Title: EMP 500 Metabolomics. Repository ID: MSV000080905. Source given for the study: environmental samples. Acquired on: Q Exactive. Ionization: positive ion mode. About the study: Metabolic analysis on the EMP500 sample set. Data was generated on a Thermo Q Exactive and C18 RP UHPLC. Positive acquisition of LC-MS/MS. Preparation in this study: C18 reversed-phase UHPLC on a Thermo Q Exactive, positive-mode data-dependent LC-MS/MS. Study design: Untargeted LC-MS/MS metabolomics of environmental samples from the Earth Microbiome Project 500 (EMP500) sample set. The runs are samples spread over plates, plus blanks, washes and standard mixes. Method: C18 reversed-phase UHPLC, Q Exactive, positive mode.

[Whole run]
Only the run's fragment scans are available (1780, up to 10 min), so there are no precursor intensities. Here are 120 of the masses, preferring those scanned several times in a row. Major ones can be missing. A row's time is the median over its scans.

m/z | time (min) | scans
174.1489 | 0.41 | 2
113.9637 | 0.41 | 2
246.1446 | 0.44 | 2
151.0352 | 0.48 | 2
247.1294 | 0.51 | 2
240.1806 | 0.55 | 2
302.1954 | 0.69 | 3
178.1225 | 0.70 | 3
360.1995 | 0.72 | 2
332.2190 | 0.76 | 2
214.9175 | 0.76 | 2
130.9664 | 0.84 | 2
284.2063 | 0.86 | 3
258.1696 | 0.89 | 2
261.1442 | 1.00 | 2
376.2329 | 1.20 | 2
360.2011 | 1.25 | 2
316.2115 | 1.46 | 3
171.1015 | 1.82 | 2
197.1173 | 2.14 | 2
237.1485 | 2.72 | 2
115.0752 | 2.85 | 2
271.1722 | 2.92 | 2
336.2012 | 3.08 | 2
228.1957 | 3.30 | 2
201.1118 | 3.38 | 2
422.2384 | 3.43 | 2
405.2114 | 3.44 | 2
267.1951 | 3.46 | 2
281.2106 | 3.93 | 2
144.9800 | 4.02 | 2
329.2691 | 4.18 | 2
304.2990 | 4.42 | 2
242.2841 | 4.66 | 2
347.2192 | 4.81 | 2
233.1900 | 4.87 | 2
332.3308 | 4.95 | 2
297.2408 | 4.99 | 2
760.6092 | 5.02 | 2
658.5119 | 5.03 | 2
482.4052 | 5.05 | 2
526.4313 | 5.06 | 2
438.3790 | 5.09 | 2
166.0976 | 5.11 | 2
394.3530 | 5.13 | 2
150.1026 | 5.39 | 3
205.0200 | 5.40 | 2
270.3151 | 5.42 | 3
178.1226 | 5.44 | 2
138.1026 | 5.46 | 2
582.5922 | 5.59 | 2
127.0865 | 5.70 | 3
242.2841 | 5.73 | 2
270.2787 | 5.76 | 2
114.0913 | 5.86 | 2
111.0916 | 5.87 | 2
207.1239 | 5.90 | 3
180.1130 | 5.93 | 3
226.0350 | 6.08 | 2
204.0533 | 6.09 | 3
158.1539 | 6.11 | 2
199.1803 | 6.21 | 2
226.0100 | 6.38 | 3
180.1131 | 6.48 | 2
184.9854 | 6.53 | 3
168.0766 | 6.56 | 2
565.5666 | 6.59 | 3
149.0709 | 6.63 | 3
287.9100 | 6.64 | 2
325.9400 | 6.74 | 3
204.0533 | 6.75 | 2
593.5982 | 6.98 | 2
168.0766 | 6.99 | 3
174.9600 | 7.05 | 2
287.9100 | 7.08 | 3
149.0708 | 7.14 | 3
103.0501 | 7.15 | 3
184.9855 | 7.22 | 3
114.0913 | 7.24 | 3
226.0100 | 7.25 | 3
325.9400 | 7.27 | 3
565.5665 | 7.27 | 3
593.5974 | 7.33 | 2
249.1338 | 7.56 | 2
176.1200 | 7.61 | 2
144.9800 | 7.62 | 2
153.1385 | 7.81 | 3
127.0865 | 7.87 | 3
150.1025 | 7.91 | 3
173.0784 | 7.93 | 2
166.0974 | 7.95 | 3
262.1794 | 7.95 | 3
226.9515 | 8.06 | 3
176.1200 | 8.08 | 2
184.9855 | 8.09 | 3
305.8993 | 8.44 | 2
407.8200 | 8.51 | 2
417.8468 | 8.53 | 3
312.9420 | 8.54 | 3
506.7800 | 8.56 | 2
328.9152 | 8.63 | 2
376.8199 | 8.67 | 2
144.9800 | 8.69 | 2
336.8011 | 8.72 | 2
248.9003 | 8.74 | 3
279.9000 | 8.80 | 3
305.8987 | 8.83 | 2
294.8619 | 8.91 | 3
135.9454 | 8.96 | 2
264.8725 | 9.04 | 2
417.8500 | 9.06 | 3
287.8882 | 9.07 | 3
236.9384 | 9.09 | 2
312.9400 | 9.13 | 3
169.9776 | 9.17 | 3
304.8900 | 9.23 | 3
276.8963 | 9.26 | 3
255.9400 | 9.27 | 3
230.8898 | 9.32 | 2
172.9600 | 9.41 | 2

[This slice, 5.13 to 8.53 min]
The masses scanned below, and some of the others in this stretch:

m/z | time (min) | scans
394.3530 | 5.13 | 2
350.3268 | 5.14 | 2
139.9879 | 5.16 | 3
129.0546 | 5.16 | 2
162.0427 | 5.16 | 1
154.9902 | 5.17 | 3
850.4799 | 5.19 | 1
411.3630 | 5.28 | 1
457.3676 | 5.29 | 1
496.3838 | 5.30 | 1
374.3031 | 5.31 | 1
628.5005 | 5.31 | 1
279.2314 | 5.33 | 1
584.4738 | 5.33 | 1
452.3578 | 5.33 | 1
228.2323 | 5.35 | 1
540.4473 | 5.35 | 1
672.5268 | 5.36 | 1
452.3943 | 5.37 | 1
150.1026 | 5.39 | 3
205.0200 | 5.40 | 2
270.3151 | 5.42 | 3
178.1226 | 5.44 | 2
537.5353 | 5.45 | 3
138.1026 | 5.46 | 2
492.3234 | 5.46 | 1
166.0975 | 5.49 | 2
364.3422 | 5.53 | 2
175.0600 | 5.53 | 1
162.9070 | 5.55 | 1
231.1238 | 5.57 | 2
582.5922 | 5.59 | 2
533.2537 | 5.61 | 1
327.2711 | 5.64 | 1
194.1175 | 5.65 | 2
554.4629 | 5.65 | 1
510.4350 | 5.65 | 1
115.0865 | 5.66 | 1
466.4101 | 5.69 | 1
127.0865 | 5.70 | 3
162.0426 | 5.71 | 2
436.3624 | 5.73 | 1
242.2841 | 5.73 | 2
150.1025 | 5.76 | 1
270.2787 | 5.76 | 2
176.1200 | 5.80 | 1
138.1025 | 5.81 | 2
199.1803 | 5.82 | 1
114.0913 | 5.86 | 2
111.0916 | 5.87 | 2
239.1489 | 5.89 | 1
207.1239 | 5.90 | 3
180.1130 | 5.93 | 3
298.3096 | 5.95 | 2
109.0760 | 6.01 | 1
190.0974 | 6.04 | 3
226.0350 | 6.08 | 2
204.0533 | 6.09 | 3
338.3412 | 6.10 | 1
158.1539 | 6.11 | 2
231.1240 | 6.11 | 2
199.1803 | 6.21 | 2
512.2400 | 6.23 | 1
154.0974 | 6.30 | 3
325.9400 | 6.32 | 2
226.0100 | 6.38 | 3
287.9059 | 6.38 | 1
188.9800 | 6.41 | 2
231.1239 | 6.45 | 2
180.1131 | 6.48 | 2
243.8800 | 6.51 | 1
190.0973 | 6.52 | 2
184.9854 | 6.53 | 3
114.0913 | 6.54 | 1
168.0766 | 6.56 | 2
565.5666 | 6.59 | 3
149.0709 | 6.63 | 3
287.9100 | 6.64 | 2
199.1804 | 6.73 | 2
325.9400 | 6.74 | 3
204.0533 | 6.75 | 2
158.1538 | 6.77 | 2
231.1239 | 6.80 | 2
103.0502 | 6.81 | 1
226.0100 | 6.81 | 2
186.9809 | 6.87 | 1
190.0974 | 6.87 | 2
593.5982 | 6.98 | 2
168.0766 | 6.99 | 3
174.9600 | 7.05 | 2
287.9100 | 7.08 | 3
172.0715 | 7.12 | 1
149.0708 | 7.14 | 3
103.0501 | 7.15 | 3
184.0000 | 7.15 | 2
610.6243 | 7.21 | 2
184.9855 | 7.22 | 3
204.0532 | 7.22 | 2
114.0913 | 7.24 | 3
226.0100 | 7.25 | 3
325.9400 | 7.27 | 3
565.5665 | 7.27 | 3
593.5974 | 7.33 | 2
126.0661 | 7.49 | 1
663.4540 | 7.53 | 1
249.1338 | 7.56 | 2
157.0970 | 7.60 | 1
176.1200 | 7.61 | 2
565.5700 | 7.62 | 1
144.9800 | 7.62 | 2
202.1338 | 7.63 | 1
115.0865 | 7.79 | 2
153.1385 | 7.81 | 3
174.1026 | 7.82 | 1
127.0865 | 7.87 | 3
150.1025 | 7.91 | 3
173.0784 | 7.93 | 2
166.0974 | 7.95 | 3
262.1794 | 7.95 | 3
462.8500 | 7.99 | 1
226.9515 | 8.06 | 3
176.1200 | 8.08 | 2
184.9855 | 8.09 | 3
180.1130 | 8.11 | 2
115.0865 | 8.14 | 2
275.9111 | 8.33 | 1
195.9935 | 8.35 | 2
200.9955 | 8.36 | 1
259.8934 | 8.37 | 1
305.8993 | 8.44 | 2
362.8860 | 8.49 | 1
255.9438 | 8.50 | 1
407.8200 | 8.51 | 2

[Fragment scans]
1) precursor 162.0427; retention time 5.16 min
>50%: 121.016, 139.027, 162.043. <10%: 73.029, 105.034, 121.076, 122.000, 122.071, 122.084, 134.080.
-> Probably not a sample metabolite as such: calcium adduct ion, CaC2H10N4O2+. Confidence 0.67.

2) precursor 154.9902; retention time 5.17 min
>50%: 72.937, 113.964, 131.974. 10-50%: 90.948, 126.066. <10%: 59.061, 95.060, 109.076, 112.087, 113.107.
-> Likely inorganic or metal-containing ion. Confidence 0.80.

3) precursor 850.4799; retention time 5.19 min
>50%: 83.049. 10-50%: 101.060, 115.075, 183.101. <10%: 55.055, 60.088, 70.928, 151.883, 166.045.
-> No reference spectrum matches. No formula scored well. By mass alone: 115.075 C6H11O2+, 101.060 C5H9O2+, 83.049 C5H7O+, 55.055 C4H7+.

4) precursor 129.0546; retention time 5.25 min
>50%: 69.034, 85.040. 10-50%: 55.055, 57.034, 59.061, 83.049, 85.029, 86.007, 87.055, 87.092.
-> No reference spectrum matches. No formula scored well. Losses from the precursor: CH2O2 to 83.049, C2H4O2 to 69.034, C2H2O3 to 55.055. By mass alone: 87.055 C3H7N2O+, 85.040 C3H5N2O+, 85.029 C4H5O2+, 83.049 C5H7O+, 69.034 C4H5O+, 59.061 C2H7N2+, 57.034 C3H5O+, 55.055 C4H7+.

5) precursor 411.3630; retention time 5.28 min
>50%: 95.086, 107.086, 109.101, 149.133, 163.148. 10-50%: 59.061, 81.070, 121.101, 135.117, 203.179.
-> Composition C29H47O+; not identified further. Confidence 1.00. Likely class: Prenol lipids.
Fragment ions:
203.179 = C15H23+
163.148 = C12H19+
149.133 = C11H17+
135.117 = C10H15+
121.101 = C9H13+
109.101 = C8H13+
107.086 = C8H11+
95.086 = C7H11+
81.070 = C6H9+

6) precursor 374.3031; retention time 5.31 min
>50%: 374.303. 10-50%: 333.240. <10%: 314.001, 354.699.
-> Tentative composition C22H41NNaO2+. This ion alone may not settle the call.

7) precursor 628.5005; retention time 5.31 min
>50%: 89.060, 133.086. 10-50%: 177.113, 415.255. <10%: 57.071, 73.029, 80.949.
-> Tentatively CCCCCCCCCCCCCCOCCOCCOCCOCCOCCOCCOCCOCCOCCO or a related isomer (C32H66O10, [M+NH4]+). Confidence 0.66. Likely class: Organooxygen compounds.
Fragment ions:
415.255 = C18H39O10+
177.113 = C8H17O4+
133.086 = C6H13O3+
89.060 = C4H9O2+
73.029 = C3H5O2+

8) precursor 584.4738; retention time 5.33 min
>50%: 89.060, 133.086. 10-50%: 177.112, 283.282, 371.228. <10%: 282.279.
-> Tentatively CCCCCCCCCCCCCCOCCOCCOCCOCCOCCOCCOCCOCCO or a related isomer (C30H62O9, [M+NH4]+). Confidence 0.59. Likely class: Organooxygen compounds.
Fragment ions:
371.228 = C16H35O9+
282.279 = C18H36NO+
177.112 = C8H17O4+
133.086 = C6H13O3+
89.060 = C4H9O2+

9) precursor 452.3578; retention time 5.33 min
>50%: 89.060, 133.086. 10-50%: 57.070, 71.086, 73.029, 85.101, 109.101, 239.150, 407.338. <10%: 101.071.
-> Ion C23H50NO7+, likely [M+NH4]+ of C23H46O7; structure open. Confidence 0.86.
Fragment ions:
407.338 = C22H47O6+
239.150 = C10H23O6+
133.086 = C6H13O3+
109.101 = C8H13+
89.060 = C4H9O2+
85.101 = C6H13+
73.029 = C3H5O2+
71.086 = C5H11+
57.070 = C4H9+
Chance of each structure for C23H46O7 [M+NH4]+:
0.09 CCCCCCCCCCCCOCCOCCOCCOCCOCCOC=O (in silico)
0.07 C=CCCCCCCCCCOCCOCCOCCOCCOCCOCCO
0.84 not listed

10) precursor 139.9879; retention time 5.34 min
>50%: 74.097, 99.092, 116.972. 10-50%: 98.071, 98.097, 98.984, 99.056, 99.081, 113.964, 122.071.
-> Likely inorganic or metal-containing ion. A better scan would help confirm this. Confidence 0.78.

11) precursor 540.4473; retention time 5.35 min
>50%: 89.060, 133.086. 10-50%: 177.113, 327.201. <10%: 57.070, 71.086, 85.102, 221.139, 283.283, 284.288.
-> Tentatively CCCCCCCCCCCCCCOCCOCCOCCOCCOCCOCCOCCO or a related isomer (C28H58O8, [M+NH4]+). Confidence 0.60. Likely class: Organooxygen compounds.
Fragment ions:
327.201 = C14H31O8+

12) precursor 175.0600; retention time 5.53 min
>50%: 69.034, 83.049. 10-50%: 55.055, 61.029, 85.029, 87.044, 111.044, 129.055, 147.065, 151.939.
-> Ion C7H11O5+, likely [M+H]+ of C7H10O5; structure open. Confidence 0.73.
Fragment ions:
147.065 = C6H11O4+
129.055 = C6H9O3+
111.044 = C6H7O2+
87.044 = C4H7O2+
85.029 = C4H5O2+
83.049 = C5H7O+
69.034 = C4H5O+
61.029 = C2H5O2+
55.055 = C4H7+
Chance of each structure:
0.41 O=COC1COC2C(O)COC12 as [M+H]+
0.06 [2-(3,4-dihydroxyoxolan-2-yl)-2-hydroxyethyl] formate, O=COCC(O)C1OCC(O)C1O as [M+H-H2O]+
0.06 3,5,10,11-tetraoxatricyclo[6.2.1.02,6]undecan-7-ol, OC1C2COC(O2)C2OCOC12 as [M+H]+
0.47 not listed

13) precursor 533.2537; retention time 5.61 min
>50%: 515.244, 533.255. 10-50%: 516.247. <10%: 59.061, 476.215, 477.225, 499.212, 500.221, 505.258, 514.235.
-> Tentative composition C33H33N4O3+. Confidence 0.57.
Fragment ions:
533.255 = C33H33N4O3+ precursor
515.244 = C33H31N4O2+
514.235 = C33H30N4O2+•
505.258 = C32H33N4O2+
500.221 = C32H28N4O2+•
59.061 = C2H7N2+

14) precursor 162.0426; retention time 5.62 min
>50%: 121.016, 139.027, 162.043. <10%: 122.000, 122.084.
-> Probably not a sample metabolite as such: calcium adduct ion, CaC2H10N4O2+. Confidence 0.67.

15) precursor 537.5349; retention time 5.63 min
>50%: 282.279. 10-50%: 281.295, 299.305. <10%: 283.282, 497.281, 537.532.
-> Tentatively N-[2-(hexadecanoylamino)ethyl]hexadecanamide, CCCCCCCCCCCCCCCC(=O)NCCNC(=O)CCCCCCCCCCCCCCC or a related isomer (C34H68N2O2, [M+H]+). Confidence 0.68. Likely class: Fatty Acyls.
Fragment ions:
537.532 = C34H69N2O2+ precursor
299.305 = C18H39N2O+
282.279 = C18H36NO+
281.295 = C18H37N2+

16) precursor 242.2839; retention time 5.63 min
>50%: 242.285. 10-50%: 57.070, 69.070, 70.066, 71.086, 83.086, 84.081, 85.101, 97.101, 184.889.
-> Composition C16H36N+; not identified further. Confidence 1.00.
Fragment ions:
242.285 = C16H36N+ precursor
97.101 = C7H13+
85.101 = C6H13+
83.086 = C6H11+
71.086 = C5H11+
69.070 = C5H9+
57.070 = C4H9+

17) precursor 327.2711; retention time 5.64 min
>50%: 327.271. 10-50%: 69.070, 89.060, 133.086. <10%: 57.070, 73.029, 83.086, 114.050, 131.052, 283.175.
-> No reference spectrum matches. No formula scored well. By mass alone: 89.060 C4H9O2+, 83.086 C6H11+, 73.029 C3H5O2+, 69.070 C5H9+, 57.070 C4H9+. Possible markers: 89.060 (polyethylene glycol unit).

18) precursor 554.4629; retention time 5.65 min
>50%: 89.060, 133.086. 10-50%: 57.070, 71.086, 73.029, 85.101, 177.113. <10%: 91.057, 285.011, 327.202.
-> Tentatively CCCCCCCCCCCCCCCOCCOCCOCCOCCOCCOCCOCCO or a related isomer (C29H60O8, [M+NH4]+). Confidence 0.63. Likely class: Organooxygen compounds.
Fragment ions:
327.202 = C14H31O8+
85.101 = C6H13+
73.029 = C3H5O2+
71.086 = C5H11+
57.070 = C4H9+

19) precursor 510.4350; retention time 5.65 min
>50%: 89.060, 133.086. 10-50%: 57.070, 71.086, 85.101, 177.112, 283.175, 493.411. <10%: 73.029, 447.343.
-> Tentatively CCCCCCCCCCCCCCCOCCOCCOCCOCCOCCOCCO or a related isomer (C27H56O7, [M+NH4]+). Confidence 0.57.
Fragment ions:
493.411 = C27H57O7+
283.175 = C12H27O7+
85.101 = C6H13+
73.029 = C3H5O2+
71.086 = C5H11+
57.070 = C4H9+

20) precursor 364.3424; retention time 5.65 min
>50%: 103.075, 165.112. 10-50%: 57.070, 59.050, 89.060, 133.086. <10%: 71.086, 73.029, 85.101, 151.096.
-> Ion C20H46NO4+, likely [M+NH4]+ of C20H42O4; structure open. Confidence 0.95. Likely class: Organooxygen compounds.
Fragment ions:
165.112 = C7H17O4+
151.096 = C6H15O4+
103.075 = C5H11O2+
73.029 = C3H5O2+
59.050 = C3H7O+
57.070 = C4H9+
Chance of each structure for C20H42O4 [M+NH4]+:
0.49 1-[2-[2-(2-methoxyethoxy)ethoxy]ethoxy]tridecane, CCCCCCCCCCCCCOCCOCCOCCOC
0.04 CCCCCCCCCCCC(C)OCCOCCOCCOC (in silico)
0.47 not listed

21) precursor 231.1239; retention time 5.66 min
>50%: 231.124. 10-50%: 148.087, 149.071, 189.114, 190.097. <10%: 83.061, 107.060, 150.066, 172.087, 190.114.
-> Composition C12H15N4O+; not identified further. Confidence 1.00.
Fragment ions:
231.124 = C12H15N4O+ precursor
190.097 = C10H12N3O+
189.114 = C10H13N4+
172.087 = C10H10N3+
150.066 = C7H8N3O+
149.071 = C8H9N2O+
148.087 = C8H10N3+
107.060 = C6H7N2+
83.061 = C4H7N2+

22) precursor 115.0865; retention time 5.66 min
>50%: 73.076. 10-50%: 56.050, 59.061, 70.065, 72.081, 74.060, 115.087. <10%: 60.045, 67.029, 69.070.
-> Ion C5H11N2O+, likely [M+H]+ of C5H10N2O; structure open. Confidence 0.89.
Fragment ions:
115.087 = C5H11N2O+ precursor
74.060 = C3H8NO+
73.076 = C3H9N2+
72.081 = C4H10N+
70.065 = C4H8N+
67.029 = C3H3N2+
60.045 = C2H6NO+
59.061 = C2H7N2+
56.050 = C3H6N+
Chance of each structure for C5H10N2O [M+H]+:
0.06 N-(1-aminopropylidene)acetamide, CCC(N)=NC(C)=O
0.05 N-ethanimidoyl-N-methylacetamide, CC(=N)N(C)C(C)=O
0.89 not listed

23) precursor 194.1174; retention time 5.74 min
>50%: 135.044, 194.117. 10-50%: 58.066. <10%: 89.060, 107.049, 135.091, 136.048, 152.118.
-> Composition C11H16NO2+; not identified further. Confidence 1.00.
Fragment ions:
194.117 = C11H16NO2+ precursor
135.044 = C8H7O2+
107.049 = C7H7O+
58.066 = C3H8N+
Chance of each structure for C11H16NO2 [M]+:
0.41 (4-carboxyphenyl)methyl-trimethylazanium, C[N+](C)(C)Cc1ccc(C(=O)O)cc1
0.59 not listed

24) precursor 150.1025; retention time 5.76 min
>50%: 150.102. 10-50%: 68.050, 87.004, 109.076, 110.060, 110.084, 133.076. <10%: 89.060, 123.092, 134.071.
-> Composition C8H12N3+; not identified further. Confidence 1.00.
Fragment ions:
150.102 = C8H12N3+ precursor
134.071 = C7H8N3+
133.076 = C8H9N2+
123.092 = C7H11N2+
109.076 = C6H9N2+
68.050 = C4H6N+

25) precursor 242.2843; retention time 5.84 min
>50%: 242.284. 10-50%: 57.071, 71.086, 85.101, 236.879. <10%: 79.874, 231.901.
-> Composition C16H36N+; not identified further. Confidence 1.00. Likely class: Organonitrogen compounds.
Fragment ions:
242.284 = C16H36N+ precursor
85.101 = C6H13+
71.086 = C5H11+
57.071 = C4H9+

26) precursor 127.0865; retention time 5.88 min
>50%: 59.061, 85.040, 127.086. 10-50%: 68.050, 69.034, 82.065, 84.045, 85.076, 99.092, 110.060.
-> Composition C6H11N2O+; not identified further. Confidence 1.00.
Fragment ions:
127.086 = C6H11N2O+ precursor
110.060 = C6H8NO+
99.092 = C5H11N2+
85.076 = C4H9N2+
85.040 = C3H5N2O+
84.045 = C4H6NO+
82.065 = C5H8N+
69.034 = C4H5O+
68.050 = C4H6N+
59.061 = C2H7N2+

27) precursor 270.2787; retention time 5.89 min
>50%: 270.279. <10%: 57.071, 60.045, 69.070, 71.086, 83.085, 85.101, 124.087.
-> Ion C17H36NO+, likely [M+H]+ of C17H35NO; structure open. Confidence 0.94.
Fragment ions:
270.279 = C17H36NO+ precursor
85.101 = C6H13+
83.085 = C6H11+
71.086 = C5H11+
69.070 = C5H9+
60.045 = C2H6NO+
57.071 = C4H9+
Chance of each structure for C17H35NO [M+H]+:
0.06 N-hexadecylformamide, CCCCCCCCCCCCCCCCNC=O
0.06 Capsi-amide, CC(=O)NCCCCCCCCCCCCC(C)C
0.88 not listed

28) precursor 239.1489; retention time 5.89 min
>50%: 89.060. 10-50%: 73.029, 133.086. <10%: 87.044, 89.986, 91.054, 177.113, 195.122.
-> Composition C10H23O6+; not identified further. Confidence 1.00.
Fragment ions:
195.122 = C8H19O5+
177.113 = C8H17O4+
133.086 = C6H13O3+
91.054 = C7H7+
89.060 = C4H9O2+
87.044 = C4H7O2+
73.029 = C3H5O2+

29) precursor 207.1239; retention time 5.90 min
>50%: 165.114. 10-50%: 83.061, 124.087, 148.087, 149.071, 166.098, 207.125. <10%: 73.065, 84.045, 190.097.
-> Composition C10H15N4O+; not identified further. Confidence 0.95.
Fragment ions:
207.125 = C10H15N4O+ precursor
190.097 = C10H12N3O+
166.098 = C8H12N3O+
165.114 = C8H13N4+
149.071 = C8H9N2O+
148.087 = C8H10N3+
124.087 = C6H10N3+
84.045 = C4H6NO+
83.061 = C4H7N2+
73.065 = C4H9O+

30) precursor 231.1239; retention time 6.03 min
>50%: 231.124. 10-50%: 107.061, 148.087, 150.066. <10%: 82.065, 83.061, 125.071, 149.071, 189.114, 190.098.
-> Composition C12H15N4O+; not identified further. Confidence 1.00.
Fragment ions:
231.124 = C12H15N4O+ precursor
190.098 = C10H12N3O+
189.114 = C10H13N4+
150.066 = C7H8N3O+
149.071 = C8H9N2O+
148.087 = C8H10N3+
125.071 = C6H9N2O+
107.061 = C6H7N2+
83.061 = C4H7N2+
82.065 = C5H8N+

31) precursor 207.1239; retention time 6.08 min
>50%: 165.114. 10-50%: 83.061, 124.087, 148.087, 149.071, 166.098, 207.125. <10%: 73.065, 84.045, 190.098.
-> Ion C10H15N4O+, likely [M+H]+ of C10H14N4O; structure open. Confidence 0.80.
Fragment ions:
207.125 = C10H15N4O+ precursor
166.098 = C8H12N3O+
165.114 = C8H13N4+
149.071 = C8H9N2O+
148.087 = C8H10N3+
124.087 = C6H10N3+
84.045 = C4H6NO+
83.061 = C4H7N2+

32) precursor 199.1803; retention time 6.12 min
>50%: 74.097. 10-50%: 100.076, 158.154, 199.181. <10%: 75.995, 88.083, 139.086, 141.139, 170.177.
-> Composition C11H23N2O+; not identified further. Confidence 0.98.
Fragment ions:
199.181 = C11H23N2O+ precursor
158.154 = C9H20NO+
141.139 = C8H17N2+
100.076 = C5H10NO+
74.097 = C4H12N+

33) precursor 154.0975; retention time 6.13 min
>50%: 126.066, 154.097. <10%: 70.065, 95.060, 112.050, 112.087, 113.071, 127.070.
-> Composition C7H12N3O+; not identified further. Confidence 1.00.
Fragment ions:
154.097 = C7H12N3O+ precursor
126.066 = C5H8N3O+
113.071 = C5H9N2O+
112.050 = C4H6N3O+
95.060 = C5H7N2+
70.065 = C4H8N+

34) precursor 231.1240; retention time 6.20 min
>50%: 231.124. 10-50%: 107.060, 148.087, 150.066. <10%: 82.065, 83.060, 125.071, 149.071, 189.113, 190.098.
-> Composition C12H15N4O+; not identified further. Confidence 1.00.
Fragment ions:
231.124 = C12H15N4O+ precursor
190.098 = C10H12N3O+
189.113 = C10H13N4+
150.066 = C7H8N3O+
149.071 = C8H9N2O+
148.087 = C8H10N3+
125.071 = C6H9N2O+
107.060 = C6H7N2+
83.060 = C4H7N2+
82.065 = C5H8N+

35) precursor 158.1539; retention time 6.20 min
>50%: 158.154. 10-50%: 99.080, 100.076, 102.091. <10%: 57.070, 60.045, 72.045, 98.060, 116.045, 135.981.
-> Ion C9H20NO+, likely [M+H]+ of C9H19NO; structure open. Confidence 0.90.
Fragment ions:
158.154 = C9H20NO+ precursor
102.091 = C5H12NO+
100.076 = C5H10NO+
99.080 = C6H11O+
72.045 = C3H6NO+
60.045 = C2H6NO+
57.070 = C4H9+
Chance of each structure for C9H19NO [M+H]+:
0.08 N,N-dibutylformamide, CCCCN(C=O)CCCC
0.05 N-heptylacetamide, CCCCCCCNC(C)=O
0.05 3-methyl-N-propylpentanamide, CCCNC(=O)CC(C)CC
0.82 not listed

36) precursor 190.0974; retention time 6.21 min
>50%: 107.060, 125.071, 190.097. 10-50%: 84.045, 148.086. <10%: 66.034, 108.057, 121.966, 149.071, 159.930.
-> Composition C10H12N3O+; not identified further. Confidence 0.99.
Fragment ions:
190.097 = C10H12N3O+ precursor
149.071 = C8H9N2O+
148.086 = C8H10N3+
125.071 = C6H9N2O+
107.060 = C6H7N2+
84.045 = C4H6NO+
66.034 = C4H4N+

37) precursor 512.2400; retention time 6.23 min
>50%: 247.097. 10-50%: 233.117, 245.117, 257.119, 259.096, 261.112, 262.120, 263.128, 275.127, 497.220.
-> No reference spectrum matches. Tentative formulas, best first: C25H39NO8P+, score 0.49.

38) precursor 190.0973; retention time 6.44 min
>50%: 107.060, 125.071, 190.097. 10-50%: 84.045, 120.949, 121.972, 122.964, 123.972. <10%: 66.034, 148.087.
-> Ion C10H12N3O+, likely [M+H]+ of C10H11N3O; structure open. Confidence 0.91.
Fragment ions:
190.097 = C10H12N3O+ precursor
148.087 = C8H10N3+
125.071 = C6H9N2O+
107.060 = C6H7N2+
84.045 = C4H6NO+
66.034 = C4H4N+
Chance of each structure for C10H11N3O [M+H]+:
0.20 Cc1cc(C)n2c(=O)cc(C)nc2n1 (in silico)
0.80 not listed

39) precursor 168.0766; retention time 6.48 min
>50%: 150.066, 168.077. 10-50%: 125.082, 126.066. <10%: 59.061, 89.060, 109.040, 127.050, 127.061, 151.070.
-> Ion C7H10N3O2+, likely [M+H]+ of C7H9N3O2; structure open. Confidence 0.97.
Fragment ions:
168.077 = C7H10N3O2+ precursor
150.066 = C7H8N3O+
127.050 = C5H7N2O2+
126.066 = C5H8N3O+
59.061 = C2H7N2+
Chance of each structure for C7H9N3O2 [M+H]+:
0.06 N-(6-methoxypyrimidin-4-yl)acetamide, COc1cc(NC(C)=O)ncn1
0.04 CC(=O)c1c(N)nc(C)[nH]c1=O (in silico)
0.03 N-(2-methyl-6-oxo-1H-pyrimidin-4-yl)acetamide, CC(=O)Nc1cc(=O)[nH]c(C)n1 (in silico)
0.87 not listed

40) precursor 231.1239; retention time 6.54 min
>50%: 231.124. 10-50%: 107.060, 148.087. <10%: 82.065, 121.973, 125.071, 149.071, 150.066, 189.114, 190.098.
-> Composition C12H15N4O+; not identified further. Confidence 0.97.
Fragment ions:
231.124 = C12H15N4O+ precursor
190.098 = C10H12N3O+
189.114 = C10H13N4+
150.066 = C7H8N3O+
149.071 = C8H9N2O+
148.087 = C8H10N3+
125.071 = C6H9N2O+
107.060 = C6H7N2+
82.065 = C5H8N+

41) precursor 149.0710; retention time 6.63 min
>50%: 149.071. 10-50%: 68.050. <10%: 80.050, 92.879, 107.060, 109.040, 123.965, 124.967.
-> Composition C8H9N2O+; not identified further. Confidence 1.00.
Fragment ions:
149.071 = C8H9N2O+ precursor
109.040 = C5H5N2O+
107.060 = C6H7N2+
80.050 = C5H6N+
68.050 = C4H6N+

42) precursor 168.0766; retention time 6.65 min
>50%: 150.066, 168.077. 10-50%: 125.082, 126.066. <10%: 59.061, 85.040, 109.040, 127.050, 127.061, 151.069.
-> Ion C7H10N3O2+, likely [M+H]+ of C7H9N3O2; structure open. Confidence 0.97.
Fragment ions:
168.077 = C7H10N3O2+ precursor
150.066 = C7H8N3O+
127.050 = C5H7N2O2+
126.066 = C5H8N3O+
59.061 = C2H7N2+
Chance of each structure for C7H9N3O2 [M+H]+:
0.06 N-(6-methoxypyrimidin-4-yl)acetamide, COc1cc(NC(C)=O)ncn1
0.04 CC(=O)c1c(N)nc(C)[nH]c1=O (in silico)
0.03 N-(2-methyl-6-oxo-1H-pyrimidin-4-yl)acetamide, CC(=O)Nc1cc(=O)[nH]c(C)n1 (in silico)
0.87 not listed

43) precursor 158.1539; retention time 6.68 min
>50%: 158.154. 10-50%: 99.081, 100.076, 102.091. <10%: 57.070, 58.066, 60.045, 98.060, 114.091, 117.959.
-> Composition C9H20NO+; not identified further. Confidence 1.00.
Fragment ions:
158.154 = C9H20NO+ precursor
114.091 = C6H12NO+
102.091 = C5H12NO+
100.076 = C5H10NO+
99.081 = C6H11O+
60.045 = C2H6NO+
58.066 = C3H8N+
57.070 = C4H9+

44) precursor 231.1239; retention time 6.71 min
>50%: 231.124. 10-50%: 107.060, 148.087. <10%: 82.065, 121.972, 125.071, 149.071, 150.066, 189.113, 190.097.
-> Composition C12H15N4O+; not identified further. Confidence 0.97.
Fragment ions:
231.124 = C12H15N4O+ precursor
190.097 = C10H12N3O+
189.113 = C10H13N4+
150.066 = C7H8N3O+
149.071 = C8H9N2O+
148.087 = C8H10N3+
125.071 = C6H9N2O+
107.060 = C6H7N2+
82.065 = C5H8N+

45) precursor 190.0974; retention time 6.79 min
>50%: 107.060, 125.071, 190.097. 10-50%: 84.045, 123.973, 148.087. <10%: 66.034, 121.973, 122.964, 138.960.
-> Ion C10H12N3O+, likely [M+H]+ of C10H11N3O; structure open. Confidence 0.92.
Fragment ions:
190.097 = C10H12N3O+ precursor
148.087 = C8H10N3+
125.071 = C6H9N2O+
107.060 = C6H7N2+
84.045 = C4H6NO+
66.034 = C4H4N+
Chance of each structure for C10H11N3O [M+H]+:
0.20 Cc1cc(C)n2c(=O)cc(C)nc2n1 (in silico)
0.80 not listed

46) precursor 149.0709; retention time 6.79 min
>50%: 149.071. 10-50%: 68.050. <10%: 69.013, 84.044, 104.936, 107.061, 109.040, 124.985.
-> Composition C8H9N2O+; not identified further. Confidence 1.00.
Fragment ions:
149.071 = C8H9N2O+ precursor
109.040 = C5H5N2O+
107.061 = C6H7N2+
84.044 = C4H6NO+
68.050 = C4H6N+

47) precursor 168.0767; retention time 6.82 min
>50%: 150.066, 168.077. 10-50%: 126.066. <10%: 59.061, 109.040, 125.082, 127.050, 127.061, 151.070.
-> Ion C7H10N3O2+, likely [M+H]+ of C7H9N3O2; structure open. Confidence 0.97.
Fragment ions:
168.077 = C7H10N3O2+ precursor
150.066 = C7H8N3O+
127.050 = C5H7N2O2+
126.066 = C5H8N3O+
109.040 = C5H5N2O+
Chance of each structure for C7H9N3O2 [M+H]+:
0.06 N-(6-methoxypyrimidin-4-yl)acetamide, COc1cc(NC(C)=O)ncn1
0.04 CC(=O)c1c(N)nc(C)[nH]c1=O (in silico)
0.03 N-(2-methyl-6-oxo-1H-pyrimidin-4-yl)acetamide, CC(=O)Nc1cc(=O)[nH]c(C)n1 (in silico)
0.87 not listed

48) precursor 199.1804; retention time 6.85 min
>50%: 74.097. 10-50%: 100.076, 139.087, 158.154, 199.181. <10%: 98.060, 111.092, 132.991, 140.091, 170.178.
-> Composition C11H23N2O+; not identified further. Confidence 0.98.
Fragment ions:
199.181 = C11H23N2O+ precursor
158.154 = C9H20NO+
111.092 = C6H11N2+
100.076 = C5H10NO+
98.060 = C5H8NO+
74.097 = C4H12N+

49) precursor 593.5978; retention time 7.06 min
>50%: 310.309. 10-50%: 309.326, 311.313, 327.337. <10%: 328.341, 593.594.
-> Composition C38H77N2O2+; not identified further. Confidence 1.00. Likely class: Fatty Acyls.
Fragment ions:
593.594 = C38H77N2O2+ precursor
327.337 = C20H43N2O+
310.309 = C20H40NO+
309.326 = C20H41N2+

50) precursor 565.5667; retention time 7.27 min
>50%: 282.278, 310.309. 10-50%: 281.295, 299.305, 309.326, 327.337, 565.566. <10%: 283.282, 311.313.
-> Composition C36H73N2O2+; not identified further. Confidence 1.00.
Fragment ions:
565.566 = C36H73N2O2+ precursor
327.337 = C20H43N2O+
310.309 = C20H40NO+
309.326 = C20H41N2+
299.305 = C18H39N2O+
282.278 = C18H36NO+
281.295 = C18H37N2+

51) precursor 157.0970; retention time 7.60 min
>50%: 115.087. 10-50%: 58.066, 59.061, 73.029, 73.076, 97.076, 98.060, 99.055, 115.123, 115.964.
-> Composition C7H13N2O2+; not identified further. Confidence 0.99.
Fragment ions:
115.087 = C5H11N2O+
99.055 = C4H7N2O+
98.060 = C5H8NO+
97.076 = C5H9N2+
73.076 = C3H9N2+
73.029 = C3H5O2+
59.061 = C2H7N2+
58.066 = C3H8N+

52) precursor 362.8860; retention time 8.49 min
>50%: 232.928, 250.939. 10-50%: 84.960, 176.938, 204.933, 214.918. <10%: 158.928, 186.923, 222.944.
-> Likely inorganic or metal-containing ion. Confidence 0.80.

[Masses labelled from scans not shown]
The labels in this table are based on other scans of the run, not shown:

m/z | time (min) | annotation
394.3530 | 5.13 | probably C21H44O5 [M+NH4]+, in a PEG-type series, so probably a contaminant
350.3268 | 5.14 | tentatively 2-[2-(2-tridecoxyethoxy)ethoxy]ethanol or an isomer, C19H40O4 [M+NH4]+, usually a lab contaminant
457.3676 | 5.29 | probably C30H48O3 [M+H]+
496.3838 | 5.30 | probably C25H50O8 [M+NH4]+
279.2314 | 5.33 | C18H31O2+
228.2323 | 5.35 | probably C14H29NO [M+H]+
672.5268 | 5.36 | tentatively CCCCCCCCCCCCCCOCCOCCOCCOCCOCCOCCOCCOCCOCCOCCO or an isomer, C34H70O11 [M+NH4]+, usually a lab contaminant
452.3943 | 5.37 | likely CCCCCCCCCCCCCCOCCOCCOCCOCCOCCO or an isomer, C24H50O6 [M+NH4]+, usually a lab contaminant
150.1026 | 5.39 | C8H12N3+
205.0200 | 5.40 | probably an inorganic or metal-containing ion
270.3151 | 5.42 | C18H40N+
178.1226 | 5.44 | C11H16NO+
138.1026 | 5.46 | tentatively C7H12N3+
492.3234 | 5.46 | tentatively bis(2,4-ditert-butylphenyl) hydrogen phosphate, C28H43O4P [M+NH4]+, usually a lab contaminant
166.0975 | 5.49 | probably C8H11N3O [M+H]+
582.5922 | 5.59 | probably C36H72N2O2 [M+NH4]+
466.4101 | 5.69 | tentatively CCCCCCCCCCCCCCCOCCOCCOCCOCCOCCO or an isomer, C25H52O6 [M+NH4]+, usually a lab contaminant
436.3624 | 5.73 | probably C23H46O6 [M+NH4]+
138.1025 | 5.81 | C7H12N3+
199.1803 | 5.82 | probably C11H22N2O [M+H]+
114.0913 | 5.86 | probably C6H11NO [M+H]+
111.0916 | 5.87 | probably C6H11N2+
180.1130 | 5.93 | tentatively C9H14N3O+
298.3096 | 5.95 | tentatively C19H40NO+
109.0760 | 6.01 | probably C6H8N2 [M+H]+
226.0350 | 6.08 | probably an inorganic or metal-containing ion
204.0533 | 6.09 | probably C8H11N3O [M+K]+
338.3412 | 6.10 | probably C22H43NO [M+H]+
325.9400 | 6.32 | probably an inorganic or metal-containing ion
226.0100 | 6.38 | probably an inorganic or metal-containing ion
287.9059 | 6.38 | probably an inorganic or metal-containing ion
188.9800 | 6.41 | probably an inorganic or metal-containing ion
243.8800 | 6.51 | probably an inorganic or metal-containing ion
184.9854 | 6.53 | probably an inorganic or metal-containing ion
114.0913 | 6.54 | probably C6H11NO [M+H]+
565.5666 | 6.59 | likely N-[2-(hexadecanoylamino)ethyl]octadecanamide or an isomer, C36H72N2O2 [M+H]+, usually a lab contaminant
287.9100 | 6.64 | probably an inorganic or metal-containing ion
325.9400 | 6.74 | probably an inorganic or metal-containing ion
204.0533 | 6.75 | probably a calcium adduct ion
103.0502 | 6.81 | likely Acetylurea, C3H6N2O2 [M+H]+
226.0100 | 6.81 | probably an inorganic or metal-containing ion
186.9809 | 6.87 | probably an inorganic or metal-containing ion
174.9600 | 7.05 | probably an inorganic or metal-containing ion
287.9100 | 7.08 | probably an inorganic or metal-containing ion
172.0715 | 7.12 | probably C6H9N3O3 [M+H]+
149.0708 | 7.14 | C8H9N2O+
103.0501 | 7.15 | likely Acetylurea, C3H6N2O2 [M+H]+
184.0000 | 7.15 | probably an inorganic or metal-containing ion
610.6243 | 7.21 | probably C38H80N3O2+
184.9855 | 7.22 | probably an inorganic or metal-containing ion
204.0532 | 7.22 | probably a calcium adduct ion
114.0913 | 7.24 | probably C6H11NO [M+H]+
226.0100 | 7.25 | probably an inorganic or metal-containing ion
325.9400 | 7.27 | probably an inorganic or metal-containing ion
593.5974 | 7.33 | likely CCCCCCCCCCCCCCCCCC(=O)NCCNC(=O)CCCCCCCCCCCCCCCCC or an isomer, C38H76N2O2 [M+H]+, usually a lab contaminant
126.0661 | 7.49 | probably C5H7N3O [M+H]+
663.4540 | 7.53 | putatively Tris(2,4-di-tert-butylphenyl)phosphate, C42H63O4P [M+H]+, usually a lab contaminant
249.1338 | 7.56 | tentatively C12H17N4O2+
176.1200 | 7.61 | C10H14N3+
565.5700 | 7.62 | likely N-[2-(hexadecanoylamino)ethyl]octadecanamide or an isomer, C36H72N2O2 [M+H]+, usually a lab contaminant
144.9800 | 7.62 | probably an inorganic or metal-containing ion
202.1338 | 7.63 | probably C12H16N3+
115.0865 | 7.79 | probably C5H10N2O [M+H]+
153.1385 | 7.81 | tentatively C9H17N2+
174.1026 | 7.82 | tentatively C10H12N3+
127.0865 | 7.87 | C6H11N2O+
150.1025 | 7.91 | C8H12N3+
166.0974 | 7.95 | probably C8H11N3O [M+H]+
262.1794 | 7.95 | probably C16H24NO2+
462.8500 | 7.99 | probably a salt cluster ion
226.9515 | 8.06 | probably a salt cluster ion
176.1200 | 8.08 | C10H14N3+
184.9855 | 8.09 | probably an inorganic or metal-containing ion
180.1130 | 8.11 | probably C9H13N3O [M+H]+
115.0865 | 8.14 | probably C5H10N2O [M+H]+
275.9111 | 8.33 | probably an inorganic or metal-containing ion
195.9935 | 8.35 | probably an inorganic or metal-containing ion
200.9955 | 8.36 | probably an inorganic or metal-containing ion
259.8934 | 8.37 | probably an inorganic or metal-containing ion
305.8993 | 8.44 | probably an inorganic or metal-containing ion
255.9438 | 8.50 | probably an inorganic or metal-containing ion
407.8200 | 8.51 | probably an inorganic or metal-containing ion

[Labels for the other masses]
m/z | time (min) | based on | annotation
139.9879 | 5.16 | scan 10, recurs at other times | probably an inorganic or metal-containing ion (perhaps background, or a peak's tail)
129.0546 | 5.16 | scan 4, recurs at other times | unlabelled (perhaps background, or a peak's tail)
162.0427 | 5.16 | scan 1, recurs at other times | probably a calcium adduct ion (perhaps background, or a peak's tail)
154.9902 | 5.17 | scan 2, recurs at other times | probably an inorganic or metal-containing ion (perhaps background, or a peak's tail)
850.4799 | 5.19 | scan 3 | unlabelled
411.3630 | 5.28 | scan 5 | C29H47O+
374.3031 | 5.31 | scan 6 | tentatively C22H41NNaO2+
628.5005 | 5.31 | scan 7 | tentatively CCCCCCCCCCCCCCOCCOCCOCCOCCOCCOCCOCCOCCOCCO or an isomer, C32H66O10 [M+NH4]+, usually a lab contaminant
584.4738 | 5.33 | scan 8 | tentatively CCCCCCCCCCCCCCOCCOCCOCCOCCOCCOCCOCCOCCO or an isomer, C30H62O9 [M+NH4]+, usually a lab contaminant
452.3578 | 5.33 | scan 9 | probably C23H46O7 [M+NH4]+
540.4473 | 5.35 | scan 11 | tentatively CCCCCCCCCCCCCCOCCOCCOCCOCCOCCOCCOCCO or an isomer, C28H58O8 [M+NH4]+, usually a lab contaminant
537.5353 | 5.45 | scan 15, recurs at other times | tentatively N-[2-(hexadecanoylamino)ethyl]hexadecanamide or an isomer, C34H68N2O2 [M+H]+, usually a lab contaminant (perhaps background, or a peak's tail)
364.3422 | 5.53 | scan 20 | probably C20H42O4 [M+NH4]+, in a PEG-type series, so probably a contaminant
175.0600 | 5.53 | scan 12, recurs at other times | probably C7H10O5 [M+H]+ (perhaps background, or a peak's tail)
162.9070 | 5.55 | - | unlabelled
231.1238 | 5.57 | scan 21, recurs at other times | C12H15N4O+ (perhaps background, or a peak's tail)
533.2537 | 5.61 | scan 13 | tentatively C33H33N4O3+
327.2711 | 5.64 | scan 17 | unlabelled
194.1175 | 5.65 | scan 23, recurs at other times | C11H16NO2+ (perhaps background, or a peak's tail)
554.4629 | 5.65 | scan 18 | tentatively CCCCCCCCCCCCCCCOCCOCCOCCOCCOCCOCCOCCO or an isomer, C29H60O8 [M+NH4]+, usually a lab contaminant
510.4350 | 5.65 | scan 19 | tentatively CCCCCCCCCCCCCCCOCCOCCOCCOCCOCCOCCO or an isomer, C27H56O7 [M+NH4]+, usually a lab contaminant
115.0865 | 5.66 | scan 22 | probably C5H10N2O [M+H]+
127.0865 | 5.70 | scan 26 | C6H11N2O+
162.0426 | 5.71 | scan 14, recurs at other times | probably a calcium adduct ion (perhaps background, or a peak's tail)
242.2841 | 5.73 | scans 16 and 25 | C16H36N+
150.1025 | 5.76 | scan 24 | C8H12N3+
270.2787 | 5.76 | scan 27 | probably C17H35NO [M+H]+
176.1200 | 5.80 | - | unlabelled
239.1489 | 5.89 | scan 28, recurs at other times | C10H23O6+ (perhaps background, or a peak's tail)
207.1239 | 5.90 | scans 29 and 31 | probably C10H14N4O [M+H]+
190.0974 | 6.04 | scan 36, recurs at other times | C10H12N3O+ (perhaps background, or a peak's tail)
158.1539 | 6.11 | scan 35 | probably C9H19NO [M+H]+
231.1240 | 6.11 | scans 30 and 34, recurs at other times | C12H15N4O+ (perhaps background, or a peak's tail)
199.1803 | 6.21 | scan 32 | C11H23N2O+
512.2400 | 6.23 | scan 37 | unlabelled
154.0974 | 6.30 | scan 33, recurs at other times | C7H12N3O+ (perhaps background, or a peak's tail)
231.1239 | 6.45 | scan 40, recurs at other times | C12H15N4O+ (perhaps background, or a peak's tail)
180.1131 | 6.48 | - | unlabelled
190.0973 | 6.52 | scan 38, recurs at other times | probably C10H11N3O [M+H]+ (perhaps background, or a peak's tail)
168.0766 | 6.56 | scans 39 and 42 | probably C7H9N3O2 [M+H]+
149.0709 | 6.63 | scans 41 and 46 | C8H9N2O+
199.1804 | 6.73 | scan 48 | C11H23N2O+
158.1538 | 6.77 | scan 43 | C9H20NO+
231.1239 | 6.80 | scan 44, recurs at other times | C12H15N4O+ (perhaps background, or a peak's tail)
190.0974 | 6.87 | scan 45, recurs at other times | probably C10H11N3O [M+H]+ (perhaps background, or a peak's tail)
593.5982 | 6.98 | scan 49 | C38H77N2O2+
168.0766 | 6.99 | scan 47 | probably C7H9N3O2 [M+H]+
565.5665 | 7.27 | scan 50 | C36H73N2O2+
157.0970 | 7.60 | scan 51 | C7H13N2O2+
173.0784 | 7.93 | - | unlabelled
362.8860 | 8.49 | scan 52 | probably an inorganic or metal-containing ion